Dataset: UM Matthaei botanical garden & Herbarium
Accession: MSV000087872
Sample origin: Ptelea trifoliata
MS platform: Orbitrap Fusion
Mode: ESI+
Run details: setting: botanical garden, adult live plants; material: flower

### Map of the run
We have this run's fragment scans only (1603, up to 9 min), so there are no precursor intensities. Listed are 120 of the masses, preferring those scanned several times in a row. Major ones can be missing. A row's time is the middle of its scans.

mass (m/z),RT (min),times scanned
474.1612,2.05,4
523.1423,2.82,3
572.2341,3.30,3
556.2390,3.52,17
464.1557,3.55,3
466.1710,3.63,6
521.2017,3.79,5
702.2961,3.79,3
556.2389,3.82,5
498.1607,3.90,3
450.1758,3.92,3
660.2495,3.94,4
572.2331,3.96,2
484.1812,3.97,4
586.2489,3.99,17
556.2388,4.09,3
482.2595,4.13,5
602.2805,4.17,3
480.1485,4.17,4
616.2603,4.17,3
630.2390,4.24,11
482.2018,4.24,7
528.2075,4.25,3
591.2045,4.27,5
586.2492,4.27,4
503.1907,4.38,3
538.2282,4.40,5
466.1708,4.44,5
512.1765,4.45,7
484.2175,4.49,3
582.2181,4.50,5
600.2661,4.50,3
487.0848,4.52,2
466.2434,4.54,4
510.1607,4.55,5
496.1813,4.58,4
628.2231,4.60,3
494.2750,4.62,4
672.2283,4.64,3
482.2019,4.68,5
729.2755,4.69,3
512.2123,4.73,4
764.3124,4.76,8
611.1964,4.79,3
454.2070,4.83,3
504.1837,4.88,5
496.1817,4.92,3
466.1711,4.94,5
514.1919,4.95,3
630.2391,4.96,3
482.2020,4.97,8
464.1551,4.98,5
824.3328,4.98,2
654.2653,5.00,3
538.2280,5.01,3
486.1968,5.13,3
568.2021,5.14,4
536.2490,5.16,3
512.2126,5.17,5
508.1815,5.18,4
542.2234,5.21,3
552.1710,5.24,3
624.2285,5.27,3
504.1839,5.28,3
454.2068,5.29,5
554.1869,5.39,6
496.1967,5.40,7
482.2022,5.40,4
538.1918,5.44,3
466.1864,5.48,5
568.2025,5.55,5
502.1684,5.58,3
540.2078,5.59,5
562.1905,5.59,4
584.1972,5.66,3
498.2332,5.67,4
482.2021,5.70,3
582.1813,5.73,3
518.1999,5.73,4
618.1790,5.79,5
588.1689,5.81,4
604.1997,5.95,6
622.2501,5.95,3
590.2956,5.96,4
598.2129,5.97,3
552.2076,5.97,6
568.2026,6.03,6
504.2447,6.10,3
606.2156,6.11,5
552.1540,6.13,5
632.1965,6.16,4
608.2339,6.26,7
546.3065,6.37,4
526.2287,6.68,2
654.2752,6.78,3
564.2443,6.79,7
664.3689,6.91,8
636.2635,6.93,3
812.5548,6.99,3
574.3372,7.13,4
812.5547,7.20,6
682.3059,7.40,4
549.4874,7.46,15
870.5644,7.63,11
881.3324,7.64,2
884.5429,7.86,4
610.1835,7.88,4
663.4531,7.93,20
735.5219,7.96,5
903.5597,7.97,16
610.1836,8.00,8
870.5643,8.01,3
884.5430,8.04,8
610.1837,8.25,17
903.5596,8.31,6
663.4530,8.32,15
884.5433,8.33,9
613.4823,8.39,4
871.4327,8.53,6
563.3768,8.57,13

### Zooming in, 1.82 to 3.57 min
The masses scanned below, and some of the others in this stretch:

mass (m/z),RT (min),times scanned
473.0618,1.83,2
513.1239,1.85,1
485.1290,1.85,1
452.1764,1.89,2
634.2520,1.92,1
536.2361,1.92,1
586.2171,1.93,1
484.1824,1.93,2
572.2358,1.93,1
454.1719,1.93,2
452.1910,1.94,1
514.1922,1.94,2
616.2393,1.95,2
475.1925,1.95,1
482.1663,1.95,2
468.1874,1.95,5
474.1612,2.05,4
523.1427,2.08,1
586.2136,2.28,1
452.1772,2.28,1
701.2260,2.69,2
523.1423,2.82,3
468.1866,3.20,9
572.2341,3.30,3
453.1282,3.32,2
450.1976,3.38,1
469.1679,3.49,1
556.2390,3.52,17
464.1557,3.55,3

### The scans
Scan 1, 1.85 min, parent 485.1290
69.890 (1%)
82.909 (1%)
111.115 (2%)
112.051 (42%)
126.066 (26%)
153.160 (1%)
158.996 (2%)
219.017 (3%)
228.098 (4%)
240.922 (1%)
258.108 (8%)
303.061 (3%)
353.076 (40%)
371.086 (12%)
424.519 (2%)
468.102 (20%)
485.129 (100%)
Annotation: Composition C21H25O13+; not identified further. This scan alone may not settle the call.

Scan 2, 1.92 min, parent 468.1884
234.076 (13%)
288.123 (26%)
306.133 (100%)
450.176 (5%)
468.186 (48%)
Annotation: Composition C22H30NO10+; not identified further. Estimated probability 0.98. Likely class: Quinolines and derivatives.
Annotated peaks:
  234.076 C12H12NO4+
  288.123 C16H18NO4+
  306.133 C16H20NO5+
  450.176 C22H28NO9+ (H2O lost)
  468.186 C22H30NO10+ precursor

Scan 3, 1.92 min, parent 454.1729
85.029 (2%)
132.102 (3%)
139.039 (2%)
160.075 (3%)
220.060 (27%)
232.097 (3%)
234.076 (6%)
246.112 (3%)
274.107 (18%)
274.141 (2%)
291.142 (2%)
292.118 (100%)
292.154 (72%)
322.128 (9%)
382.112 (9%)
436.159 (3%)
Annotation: C21H28NO10+; most likely C21H27NO10 as [M+H]+. No structure assigned. Estimated probability 0.83.
Annotated peaks:
  220.060 C11H10NO4+
  234.076 C12H12NO4+
  274.107 C15H16NO4+
  292.118 C15H18NO5+
  292.154 C16H22NO4+
  322.128 C16H20NO6+
  382.112 C17H20NO9+ (C4H8O lost)

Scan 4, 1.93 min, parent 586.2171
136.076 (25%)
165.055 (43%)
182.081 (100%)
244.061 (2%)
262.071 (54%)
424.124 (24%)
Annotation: Tentative composition C26H36NO14+. Estimated probability 0.87. Likely class: Carboxylic acids and derivatives.
Annotated peaks:
  136.076 C8H10NO+
  165.055 C9H9O3+
  182.081 C9H12NO3+
  262.071 C13H12NO5+
  424.124 C19H22NO10+

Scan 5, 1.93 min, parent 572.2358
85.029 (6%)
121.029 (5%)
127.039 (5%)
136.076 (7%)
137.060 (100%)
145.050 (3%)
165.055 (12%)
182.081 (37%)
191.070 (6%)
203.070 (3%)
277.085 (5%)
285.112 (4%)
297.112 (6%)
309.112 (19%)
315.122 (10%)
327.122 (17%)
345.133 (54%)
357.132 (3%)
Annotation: Composition C26H38NO13+; not identified further. Estimated probability 1.00.
Annotated peaks:
  85.029 C4H5O2+
  121.029 C7H5O2+
  127.039 C6H7O3+
  137.060 C8H9O2+
  165.055 C9H9O3+
  182.081 C9H12NO3+
  191.070 C11H11O3+
  277.085 C18H13O3+
  285.112 C17H17O4+
  297.112 C18H17O4+
  309.112 C19H17O4+
  315.122 C18H19O5+
  345.133 C19H21O6+

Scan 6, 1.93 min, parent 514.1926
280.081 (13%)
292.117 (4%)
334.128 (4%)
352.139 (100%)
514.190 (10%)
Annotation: Tentative composition C23H32NO12+. Estimated probability 0.57.
Annotated peaks:
  280.081 C13H14NO6+
  334.128 C17H20NO6+
  352.139 C17H22NO7+
  514.190 C23H32NO12+ precursor

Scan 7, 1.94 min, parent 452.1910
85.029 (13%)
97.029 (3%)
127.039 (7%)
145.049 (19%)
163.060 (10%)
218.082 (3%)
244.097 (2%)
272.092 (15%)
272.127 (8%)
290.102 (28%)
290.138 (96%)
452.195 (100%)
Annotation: Losses from the precursor: C6H10O5 to 290.138. Ranked ion formulas (unconfirmed): C22H30NO9+, score 0.79. Assuming C22H30NO9+: peaks explained: 290.138 C16H20NO4+, 290.102 C15H16NO5+, 272.127 C16H18NO3+, 272.092 C15H14NO4+, 163.060 C6H11O5+, 145.049 C6H9O4+, 127.039 C6H7O3+, 85.029 C4H5O2+.

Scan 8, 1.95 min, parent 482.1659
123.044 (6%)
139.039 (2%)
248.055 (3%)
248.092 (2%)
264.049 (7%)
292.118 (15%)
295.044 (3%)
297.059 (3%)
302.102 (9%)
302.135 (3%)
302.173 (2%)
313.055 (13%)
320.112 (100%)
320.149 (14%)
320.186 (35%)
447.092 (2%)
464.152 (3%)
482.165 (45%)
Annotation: Level 4: C22H28NO11+.
Annotated peaks:
  123.044 C7H7O2+
  292.118 C15H18NO5+
  302.102 C16H16NO5+
  313.055 C13H13O9+
  320.112 C16H18NO6+
  320.149 C17H22NO5+
  320.186 C18H26NO4+
  482.165 C22H28NO11+ precursor

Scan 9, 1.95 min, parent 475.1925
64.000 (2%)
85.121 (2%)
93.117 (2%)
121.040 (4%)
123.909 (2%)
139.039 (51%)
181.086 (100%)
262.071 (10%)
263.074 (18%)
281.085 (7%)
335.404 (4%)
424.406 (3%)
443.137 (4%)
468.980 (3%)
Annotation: Tentative composition C20H31N2O11+. Another ion of the same compound would help confirm this. Estimated probability 0.51.
Annotated peaks:
  121.040 C6H5N2O+
  139.039 C7H7O3+
  181.086 C10H13O3+
  281.085 C10H17O9+

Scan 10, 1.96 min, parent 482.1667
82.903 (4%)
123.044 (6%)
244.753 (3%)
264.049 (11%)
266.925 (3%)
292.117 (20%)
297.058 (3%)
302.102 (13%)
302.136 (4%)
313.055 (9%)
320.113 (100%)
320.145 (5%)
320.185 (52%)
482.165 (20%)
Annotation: Losses from the precursor: C6H10O5 to 320.113, C6H12O6 to 302.102. Ranked ion formulas (unconfirmed): C22H28NO11+, score 0.75. If right, neutral C22H24O11, [M+NH4]+. Assuming C22H28NO11+: peaks explained: 320.185 C18H26NO4+, 320.113 C16H18NO6+, 313.055 C13H13O9+, 302.102 C16H16NO5+, 292.117 C15H18NO5+, 264.049 C12H10NO6+, 123.044 C7H7O2+.

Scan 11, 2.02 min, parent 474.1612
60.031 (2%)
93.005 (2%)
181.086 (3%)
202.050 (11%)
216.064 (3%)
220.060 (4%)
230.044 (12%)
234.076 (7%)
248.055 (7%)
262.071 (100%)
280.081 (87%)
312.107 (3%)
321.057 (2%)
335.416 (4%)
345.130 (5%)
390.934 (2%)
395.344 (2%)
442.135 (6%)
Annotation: Ranked ion formulas (unconfirmed): C20H28NO12+, score 0.83. Assuming C20H28NO12+: fragments: 442.135 C19H24NO11+, 280.081 C13H14NO6+, 262.071 C13H12NO5+, 248.055 C12H10NO5+, 234.076 C12H12NO4+, 230.044 C12H8NO4+, 202.050 C11H8NO3+.

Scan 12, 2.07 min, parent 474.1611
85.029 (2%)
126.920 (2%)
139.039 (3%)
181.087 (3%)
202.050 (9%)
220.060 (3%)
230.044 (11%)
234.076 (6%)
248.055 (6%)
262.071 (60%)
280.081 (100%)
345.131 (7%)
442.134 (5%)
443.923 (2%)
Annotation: Formula only (level 4): ion C20H28NO12+; adduct uncertain.
Annotated peaks:
  202.050 C11H8NO3+
  230.044 C12H8NO4+
  234.076 C12H12NO4+
  248.055 C12H10NO5+
  262.071 C13H12NO5+
  280.081 C13H14NO6+
  442.134 C19H24NO11+ (CH4O lost)

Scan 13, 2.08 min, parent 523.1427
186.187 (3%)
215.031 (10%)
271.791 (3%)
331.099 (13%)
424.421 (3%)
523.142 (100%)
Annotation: Tentatively COc1cc2ccc(=O)oc2cc1OC1OC(COC2OC(C)C(O)C(O)C2O)C(O)C(O)C1O or a related isomer (C22H28O13, [M+Na]+). Estimated probability 0.52. Likely class: Coumarins and derivatives.
Annotated peaks:
  215.031 C10H8NaO4+
  331.099 C12H20NaO9+
  523.142 C22H28NaO13+ precursor

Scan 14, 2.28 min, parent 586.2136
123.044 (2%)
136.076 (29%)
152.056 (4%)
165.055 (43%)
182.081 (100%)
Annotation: Tentative composition C26H36NO14+. Estimated probability 0.87. Likely class: Carboxylic acids and derivatives.
Annotated peaks:
  136.076 C8H10NO+
  165.055 C9H9O3+
  182.081 C9H12NO3+

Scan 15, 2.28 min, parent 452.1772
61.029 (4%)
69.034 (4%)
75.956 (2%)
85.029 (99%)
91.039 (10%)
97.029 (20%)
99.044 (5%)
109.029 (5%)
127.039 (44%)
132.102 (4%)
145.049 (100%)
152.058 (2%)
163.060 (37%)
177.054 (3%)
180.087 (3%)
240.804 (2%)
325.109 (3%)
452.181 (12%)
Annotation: C18H30NO12+; most likely C18H26O12 as [M+NH4]+. No structure assigned. Estimated probability 0.99. Likely class: Organooxygen compounds.
Possible structures for C18H26O12 [M+NH4]+ (probability):
  OCC1OC(OCC2OC(Oc3ccc(O)cc3)C(O)C(O)C2O)C(O)C(O)C1O (7%)
  OCC1OC(OC2C(Oc3ccc(O)cc3)OC(CO)C(O)C2O)C(O)C(O)C1O (5%)
  not listed (88%)
Annotated peaks:
  61.029 C2H5O2+
  69.034 C4H5O+
  85.029 C4H5O2+
  91.039 C3H7O3+
  97.029 C5H5O2+
  99.044 C5H7O2+
  109.029 C6H5O2+
  127.039 C6H7O3+
  145.049 C6H9O4+
  163.060 C6H11O5+
  452.181 C18H30NO12+ precursor

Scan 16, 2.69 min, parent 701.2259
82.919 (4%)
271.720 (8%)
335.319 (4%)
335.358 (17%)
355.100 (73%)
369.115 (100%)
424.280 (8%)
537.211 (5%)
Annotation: Ranked ion formulas (unconfirmed): C29H42NaO18+, score 0.40.

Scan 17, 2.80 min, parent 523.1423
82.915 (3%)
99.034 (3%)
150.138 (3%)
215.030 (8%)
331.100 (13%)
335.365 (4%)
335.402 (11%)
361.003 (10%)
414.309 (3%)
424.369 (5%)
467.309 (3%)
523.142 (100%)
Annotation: C22H28NaO13+; most likely C22H28O13 as [M+Na]+. No structure assigned. Estimated probability 0.87.
Possible structures for C22H28O13 [M+Na]+ (probability):
  COc1cc2ccc(=O)oc2cc1OC1OC(COC2OC(C)C(O)C(O)C2O)C(O)C(O)C1O (37%)
  COc1cc(OC2OC(COC3OC(C)C(O)C(O)C3O)C(O)C(O)C2O)c2oc(=O)ccc2c1 (6%)
  Cc1cc(=O)c2c(O)cc(OC3OC(C)C(OC4OC(CO)C(O)C(O)C4O)C(O)C3O)cc2o1 (5%)
  COc1cc2ccc(=O)oc2cc1OC1OC(CO)C(O)C(O)C1OC1OC(C)C(O)C(O)C1O (3%)
  not listed (49%)
Annotated peaks:
  215.030 C10H8NaO4+
  331.100 C12H20NaO9+
  523.142 C22H28NaO13+ precursor

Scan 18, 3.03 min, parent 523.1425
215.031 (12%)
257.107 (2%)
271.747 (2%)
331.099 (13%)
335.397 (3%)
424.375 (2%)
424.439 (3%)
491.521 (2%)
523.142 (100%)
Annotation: Tentatively COc1cc2ccc(=O)oc2cc1OC1OC(COC2OC(C)C(O)C(O)C2O)C(O)C(O)C1O or a related isomer (C22H28O13, [M+Na]+). Estimated probability 0.57.
Annotated peaks:
  215.031 C10H8NaO4+
  331.099 C12H20NaO9+
  523.142 C22H28NaO13+ precursor

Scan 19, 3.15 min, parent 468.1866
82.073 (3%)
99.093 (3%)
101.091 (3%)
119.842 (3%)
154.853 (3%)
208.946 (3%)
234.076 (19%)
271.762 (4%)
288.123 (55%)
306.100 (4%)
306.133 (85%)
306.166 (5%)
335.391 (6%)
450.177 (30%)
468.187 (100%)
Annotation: C22H30NO10+; most likely C22H29NO10 as [M+H]+. No structure assigned. Estimated probability 0.89. Likely class: Quinolines and derivatives.
Annotated peaks:
  234.076 C12H12NO4+
  288.123 C16H18NO4+
  306.133 C16H20NO5+
  450.177 C22H28NO9+ (H2O lost)
  468.187 C22H30NO10+ precursor

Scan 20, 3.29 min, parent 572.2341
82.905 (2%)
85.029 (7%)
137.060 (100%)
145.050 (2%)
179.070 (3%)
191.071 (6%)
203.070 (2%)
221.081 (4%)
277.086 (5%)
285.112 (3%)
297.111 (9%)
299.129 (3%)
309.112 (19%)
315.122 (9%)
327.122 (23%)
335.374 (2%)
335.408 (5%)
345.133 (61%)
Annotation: C26H38NO13+; most likely C26H34O13 as [M+NH4]+. No structure assigned. Estimated probability 0.98.
Possible structures for C26H34O13 [M+NH4]+ (probability):
  COc1cc(C2OCC(O)(Cc3ccc(OC4OC(CO)C(O)C(O)C4O)c(OC)c3)C2(O)CO)ccc1O (6%)
  COc1cc(CC2(O)COC(c3ccc(OC4OC(CO)C(O)C(O)C4O)c(OC)c3)C2(O)CO)ccc1O (4%)
  not listed (90%)
Annotated peaks:
  85.029 C4H5O2+
  137.060 C8H9O2+
  191.071 C11H11O3+
  277.086 C18H13O3+
  297.111 C18H17O4+
  309.112 C19H17O4+
  315.122 C18H19O5+
  345.133 C19H21O6+

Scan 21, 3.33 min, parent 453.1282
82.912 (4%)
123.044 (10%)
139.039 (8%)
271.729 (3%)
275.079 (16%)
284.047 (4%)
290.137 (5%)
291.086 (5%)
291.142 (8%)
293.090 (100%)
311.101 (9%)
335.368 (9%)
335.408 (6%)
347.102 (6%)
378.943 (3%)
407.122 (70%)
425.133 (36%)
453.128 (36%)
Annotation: Losses from the precursor: CO to 425.133, CH2O2 to 407.122. Ranked ion formulas (unconfirmed): C23H21N2O8+, score 0.56. If right, neutral C23H20N2O8, [M+H]+. Assuming C23H21N2O8+: peaks explained: 425.133 C22H21N2O7+, 407.122 C22H19N2O6+, 347.102 C20H15N2O4+, 311.101 C17H15N2O4+, 291.086 C15H15O6+, 139.039 C7H7O3+, 123.044 C7H7O2+.

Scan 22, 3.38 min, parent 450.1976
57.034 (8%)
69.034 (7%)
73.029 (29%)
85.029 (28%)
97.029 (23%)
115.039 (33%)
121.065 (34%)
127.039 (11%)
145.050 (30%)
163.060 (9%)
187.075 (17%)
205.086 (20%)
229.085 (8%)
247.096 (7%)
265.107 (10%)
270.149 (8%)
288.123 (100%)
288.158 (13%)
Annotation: Composition C19H32NO11+; not identified further. Estimated probability 1.00. Likely class: Organooxygen compounds.
Annotated peaks:
  57.034 C3H5O+
  69.034 C4H5O+
  73.029 C3H5O2+
  85.029 C4H5O2+
  97.029 C5H5O2+
  115.039 C5H7O3+
  121.065 C8H9O+
  127.039 C6H7O3+
  145.050 C6H9O4+
  163.060 C6H11O5+
  187.075 C12H11O2+
  205.086 C12H13O3+
  229.085 C14H13O3+
  247.096 C14H15O4+
  270.149 C17H20NO2+
  288.123 C16H18NO4+

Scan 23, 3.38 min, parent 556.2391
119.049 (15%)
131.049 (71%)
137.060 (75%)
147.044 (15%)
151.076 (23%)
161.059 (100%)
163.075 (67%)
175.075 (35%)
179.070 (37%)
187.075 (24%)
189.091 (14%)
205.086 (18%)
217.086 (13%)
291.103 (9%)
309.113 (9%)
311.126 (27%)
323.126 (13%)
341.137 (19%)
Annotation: Tentatively COc1cc(C(OC2OC(CO)C(O)C(O)C2O)C(CO)Oc2ccc(C=CCO)cc2OC)ccc1O or a related isomer (C26H34O12, [M+NH4]+). Estimated probability 0.53.
Annotated peaks:
  119.049 C8H7O+
  131.049 C9H7O+
  137.060 C8H9O2+
  147.044 C9H7O2+
  151.076 C9H11O2+
  161.059 C10H9O2+
  163.075 C10H11O2+
  175.075 C11H11O2+
  179.070 C10H11O3+
  187.075 C12H11O2+
  189.091 C12H13O2+
  205.086 C12H13O3+
  217.086 C13H13O3+

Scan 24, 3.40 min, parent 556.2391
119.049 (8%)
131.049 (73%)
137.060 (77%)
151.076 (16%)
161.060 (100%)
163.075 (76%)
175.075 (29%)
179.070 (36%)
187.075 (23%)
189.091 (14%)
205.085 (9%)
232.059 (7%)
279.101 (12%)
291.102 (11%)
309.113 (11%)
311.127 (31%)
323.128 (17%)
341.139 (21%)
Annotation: Tentatively COc1cc(C(OC2OC(CO)C(O)C(O)C2O)C(CO)Oc2ccc(C=CCO)cc2OC)ccc1O or a related isomer (C26H34O12, [M+NH4]+). Estimated probability 0.53.
Annotated peaks:
  119.049 C8H7O+
  131.049 C9H7O+
  137.060 C8H9O2+
  151.076 C9H11O2+
  161.060 C10H9O2+
  163.075 C10H11O2+
  175.075 C11H11O2+
  179.070 C10H11O3+
  187.075 C12H11O2+
  189.091 C12H13O2+
  205.085 C12H13O3+
  232.059 C12H10NO4+
  279.101 C18H15O3+
  291.102 C19H15O3+

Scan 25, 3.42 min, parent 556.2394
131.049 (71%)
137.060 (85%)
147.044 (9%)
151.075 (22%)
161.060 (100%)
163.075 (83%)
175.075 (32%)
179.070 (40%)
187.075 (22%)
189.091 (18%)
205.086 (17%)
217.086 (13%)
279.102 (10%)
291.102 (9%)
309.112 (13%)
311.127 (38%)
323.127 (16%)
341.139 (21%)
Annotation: Tentatively COc1cc(C(OC2OC(CO)C(O)C(O)C2O)C(CO)Oc2ccc(C=CCO)cc2OC)ccc1O or a related isomer (C26H34O12, [M+NH4]+). Estimated probability 0.53.
Annotated peaks:
  131.049 C9H7O+
  137.060 C8H9O2+
  147.044 C9H7O2+
  151.075 C9H11O2+
  161.060 C10H9O2+
  163.075 C10H11O2+
  175.075 C11H11O2+
  179.070 C10H11O3+
  187.075 C12H11O2+
  189.091 C12H13O2+
  205.086 C12H13O3+
  217.086 C13H13O3+
  279.102 C18H15O3+
  291.102 C19H15O3+

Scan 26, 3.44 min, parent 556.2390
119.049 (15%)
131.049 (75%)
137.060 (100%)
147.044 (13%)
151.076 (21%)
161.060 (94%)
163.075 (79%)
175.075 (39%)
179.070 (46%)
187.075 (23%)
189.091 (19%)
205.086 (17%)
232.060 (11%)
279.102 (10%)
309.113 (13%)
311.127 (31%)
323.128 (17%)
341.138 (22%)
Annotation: Tentatively COc1cc(C(OC2OC(CO)C(O)C(O)C2O)C(CO)Oc2ccc(C=CCO)cc2OC)ccc1O or a related isomer (C26H34O12, [M+NH4]+). Estimated probability 0.53.
Annotated peaks:
  119.049 C8H7O+
  131.049 C9H7O+
  137.060 C8H9O2+
  147.044 C9H7O2+
  151.076 C9H11O2+
  161.060 C10H9O2+
  163.075 C10H11O2+
  175.075 C11H11O2+
  179.070 C10H11O3+
  187.075 C12H11O2+
  189.091 C12H13O2+
  205.086 C12H13O3+
  232.060 C12H10NO4+
  279.102 C18H15O3+

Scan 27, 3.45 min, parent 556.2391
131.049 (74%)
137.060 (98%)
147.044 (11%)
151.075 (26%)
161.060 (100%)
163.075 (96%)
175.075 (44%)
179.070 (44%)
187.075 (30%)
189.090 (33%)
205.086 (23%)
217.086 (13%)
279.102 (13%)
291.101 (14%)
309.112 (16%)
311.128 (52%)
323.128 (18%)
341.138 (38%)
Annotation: Tentatively COc1cc(C(OC2OC(CO)C(O)C(O)C2O)C(CO)Oc2ccc(C=CCO)cc2OC)ccc1O or a related isomer (C26H34O12, [M+NH4]+). Estimated probability 0.53.
Annotated peaks:
  131.049 C9H7O+
  137.060 C8H9O2+
  147.044 C9H7O2+
  151.075 C9H11O2+
  161.060 C10H9O2+
  163.075 C10H11O2+
  175.075 C11H11O2+
  179.070 C10H11O3+
  187.075 C12H11O2+
  189.090 C12H13O2+
  205.086 C12H13O3+
  217.086 C13H13O3+
  279.102 C18H15O3+
  291.101 C19H15O3+

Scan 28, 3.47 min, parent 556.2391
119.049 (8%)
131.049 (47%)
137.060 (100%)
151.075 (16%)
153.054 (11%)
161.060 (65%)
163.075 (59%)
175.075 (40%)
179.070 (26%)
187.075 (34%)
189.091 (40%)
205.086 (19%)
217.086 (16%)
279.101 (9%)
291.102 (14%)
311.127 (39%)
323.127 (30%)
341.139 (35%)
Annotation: Tentatively COc1cc(C(OC2OC(CO)C(O)C(O)C2O)C(CO)Oc2ccc(C=CCO)cc2OC)ccc1O or a related isomer (C26H34O12, [M+NH4]+). Estimated probability 0.53.
Annotated peaks:
  119.049 C8H7O+
  131.049 C9H7O+
  137.060 C8H9O2+
  151.075 C9H11O2+
  153.054 C8H9O3+
  161.060 C10H9O2+
  163.075 C10H11O2+
  175.075 C11H11O2+
  179.070 C10H11O3+
  187.075 C12H11O2+
  189.091 C12H13O2+
  205.086 C12H13O3+
  217.086 C13H13O3+
  279.101 C18H15O3+
  291.102 C19H15O3+

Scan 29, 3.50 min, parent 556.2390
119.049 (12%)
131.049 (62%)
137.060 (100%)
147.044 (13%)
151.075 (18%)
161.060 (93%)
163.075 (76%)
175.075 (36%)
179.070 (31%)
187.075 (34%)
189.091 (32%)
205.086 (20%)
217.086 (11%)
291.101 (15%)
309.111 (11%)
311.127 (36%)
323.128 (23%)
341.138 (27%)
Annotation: Tentatively COc1cc(C(OC2OC(CO)C(O)C(O)C2O)C(CO)Oc2ccc(C=CCO)cc2OC)ccc1O or a related isomer (C26H34O12, [M+NH4]+). Estimated probability 0.53.
Annotated peaks:
  119.049 C8H7O+
  131.049 C9H7O+
  137.060 C8H9O2+
  147.044 C9H7O2+
  151.075 C9H11O2+
  161.060 C10H9O2+
  163.075 C10H11O2+
  175.075 C11H11O2+
  179.070 C10H11O3+
  187.075 C12H11O2+
  189.091 C12H13O2+
  205.086 C12H13O3+
  217.086 C13H13O3+
  291.101 C19H15O3+

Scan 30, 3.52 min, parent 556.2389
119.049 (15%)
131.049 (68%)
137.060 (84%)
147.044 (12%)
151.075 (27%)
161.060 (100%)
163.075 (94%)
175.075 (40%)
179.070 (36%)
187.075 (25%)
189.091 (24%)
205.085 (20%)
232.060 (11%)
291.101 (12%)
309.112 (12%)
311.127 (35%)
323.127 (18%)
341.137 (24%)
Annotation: Tentatively COc1cc(C(OC2OC(CO)C(O)C(O)C2O)C(CO)Oc2ccc(C=CCO)cc2OC)ccc1O or a related isomer (C26H34O12, [M+NH4]+). Estimated probability 0.53.
Annotated peaks:
  119.049 C8H7O+
  131.049 C9H7O+
  137.060 C8H9O2+
  147.044 C9H7O2+
  151.075 C9H11O2+
  161.060 C10H9O2+
  163.075 C10H11O2+
  175.075 C11H11O2+
  179.070 C10H11O3+
  187.075 C12H11O2+
  189.091 C12H13O2+
  205.085 C12H13O3+
  232.060 C12H10NO4+
  291.101 C19H15O3+

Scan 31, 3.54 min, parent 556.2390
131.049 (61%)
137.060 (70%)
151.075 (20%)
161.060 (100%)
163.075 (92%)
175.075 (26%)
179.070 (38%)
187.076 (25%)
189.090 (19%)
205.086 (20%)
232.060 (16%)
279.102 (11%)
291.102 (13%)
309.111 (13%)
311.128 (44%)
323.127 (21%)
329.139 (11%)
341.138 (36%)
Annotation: Tentatively COc1cc(C(OC2OC(CO)C(O)C(O)C2O)C(CO)Oc2ccc(C=CCO)cc2OC)ccc1O or a related isomer (C26H34O12, [M+NH4]+). Estimated probability 0.53.
Annotated peaks:
  131.049 C9H7O+
  137.060 C8H9O2+
  151.075 C9H11O2+
  161.060 C10H9O2+
  163.075 C10H11O2+
  175.075 C11H11O2+
  179.070 C10H11O3+
  187.076 C12H11O2+
  189.090 C12H13O2+
  205.086 C12H13O3+
  232.060 C12H10NO4+
  279.102 C18H15O3+
  291.102 C19H15O3+
  329.139 C19H21O5+

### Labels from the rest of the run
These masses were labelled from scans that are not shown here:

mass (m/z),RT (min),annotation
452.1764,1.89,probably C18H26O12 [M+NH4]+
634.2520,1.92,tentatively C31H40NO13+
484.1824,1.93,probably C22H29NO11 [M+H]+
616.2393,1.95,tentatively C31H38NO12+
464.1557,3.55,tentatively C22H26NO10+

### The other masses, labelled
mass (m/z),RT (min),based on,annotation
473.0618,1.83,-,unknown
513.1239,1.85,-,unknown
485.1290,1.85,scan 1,probably C21H25O13+
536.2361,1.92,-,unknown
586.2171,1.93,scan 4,tentatively C26H36NO14+
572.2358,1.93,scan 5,C26H38NO13+
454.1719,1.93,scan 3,probably C21H27NO10 [M+H]+
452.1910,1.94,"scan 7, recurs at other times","unknown (perhaps background, or a peak's tail)"
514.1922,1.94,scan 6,tentatively C23H32NO12+
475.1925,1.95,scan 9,tentatively C20H31N2O11+
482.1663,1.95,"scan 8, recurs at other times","C22H28NO11+ (perhaps background, or a peak's tail)"
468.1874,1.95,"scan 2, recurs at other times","C22H30NO10+ (perhaps background, or a peak's tail)"
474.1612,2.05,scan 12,C20H28NO12+
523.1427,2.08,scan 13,"tentatively COc1cc2ccc(=O)oc2cc1OC1OC(COC2OC(C)C(O)C(O)C2O)C(O)C(O)C1O or an isomer, C22H28O13 [M+Na]+"
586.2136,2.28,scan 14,tentatively C26H36NO14+
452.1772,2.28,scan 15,probably C18H26O12 [M+NH4]+
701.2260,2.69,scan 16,unknown
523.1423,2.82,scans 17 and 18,"tentatively COc1cc2ccc(=O)oc2cc1OC1OC(COC2OC(C)C(O)C(O)C2O)C(O)C(O)C1O or an isomer, C22H28O13 [M+Na]+"
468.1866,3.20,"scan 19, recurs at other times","probably C22H29NO10 [M+H]+ (perhaps background, or a peak's tail)"
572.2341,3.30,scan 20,probably C26H34O13 [M+NH4]+
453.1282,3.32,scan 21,unknown
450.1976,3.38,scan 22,C19H32NO11+
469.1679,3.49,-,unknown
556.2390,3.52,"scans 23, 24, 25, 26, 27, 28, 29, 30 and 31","tentatively COc1cc(C(OC2OC(CO)C(O)C(O)C2O)C(CO)Oc2ccc(C=CCO)cc2OC)ccc1O or an isomer, C26H34O12 [M+NH4]+"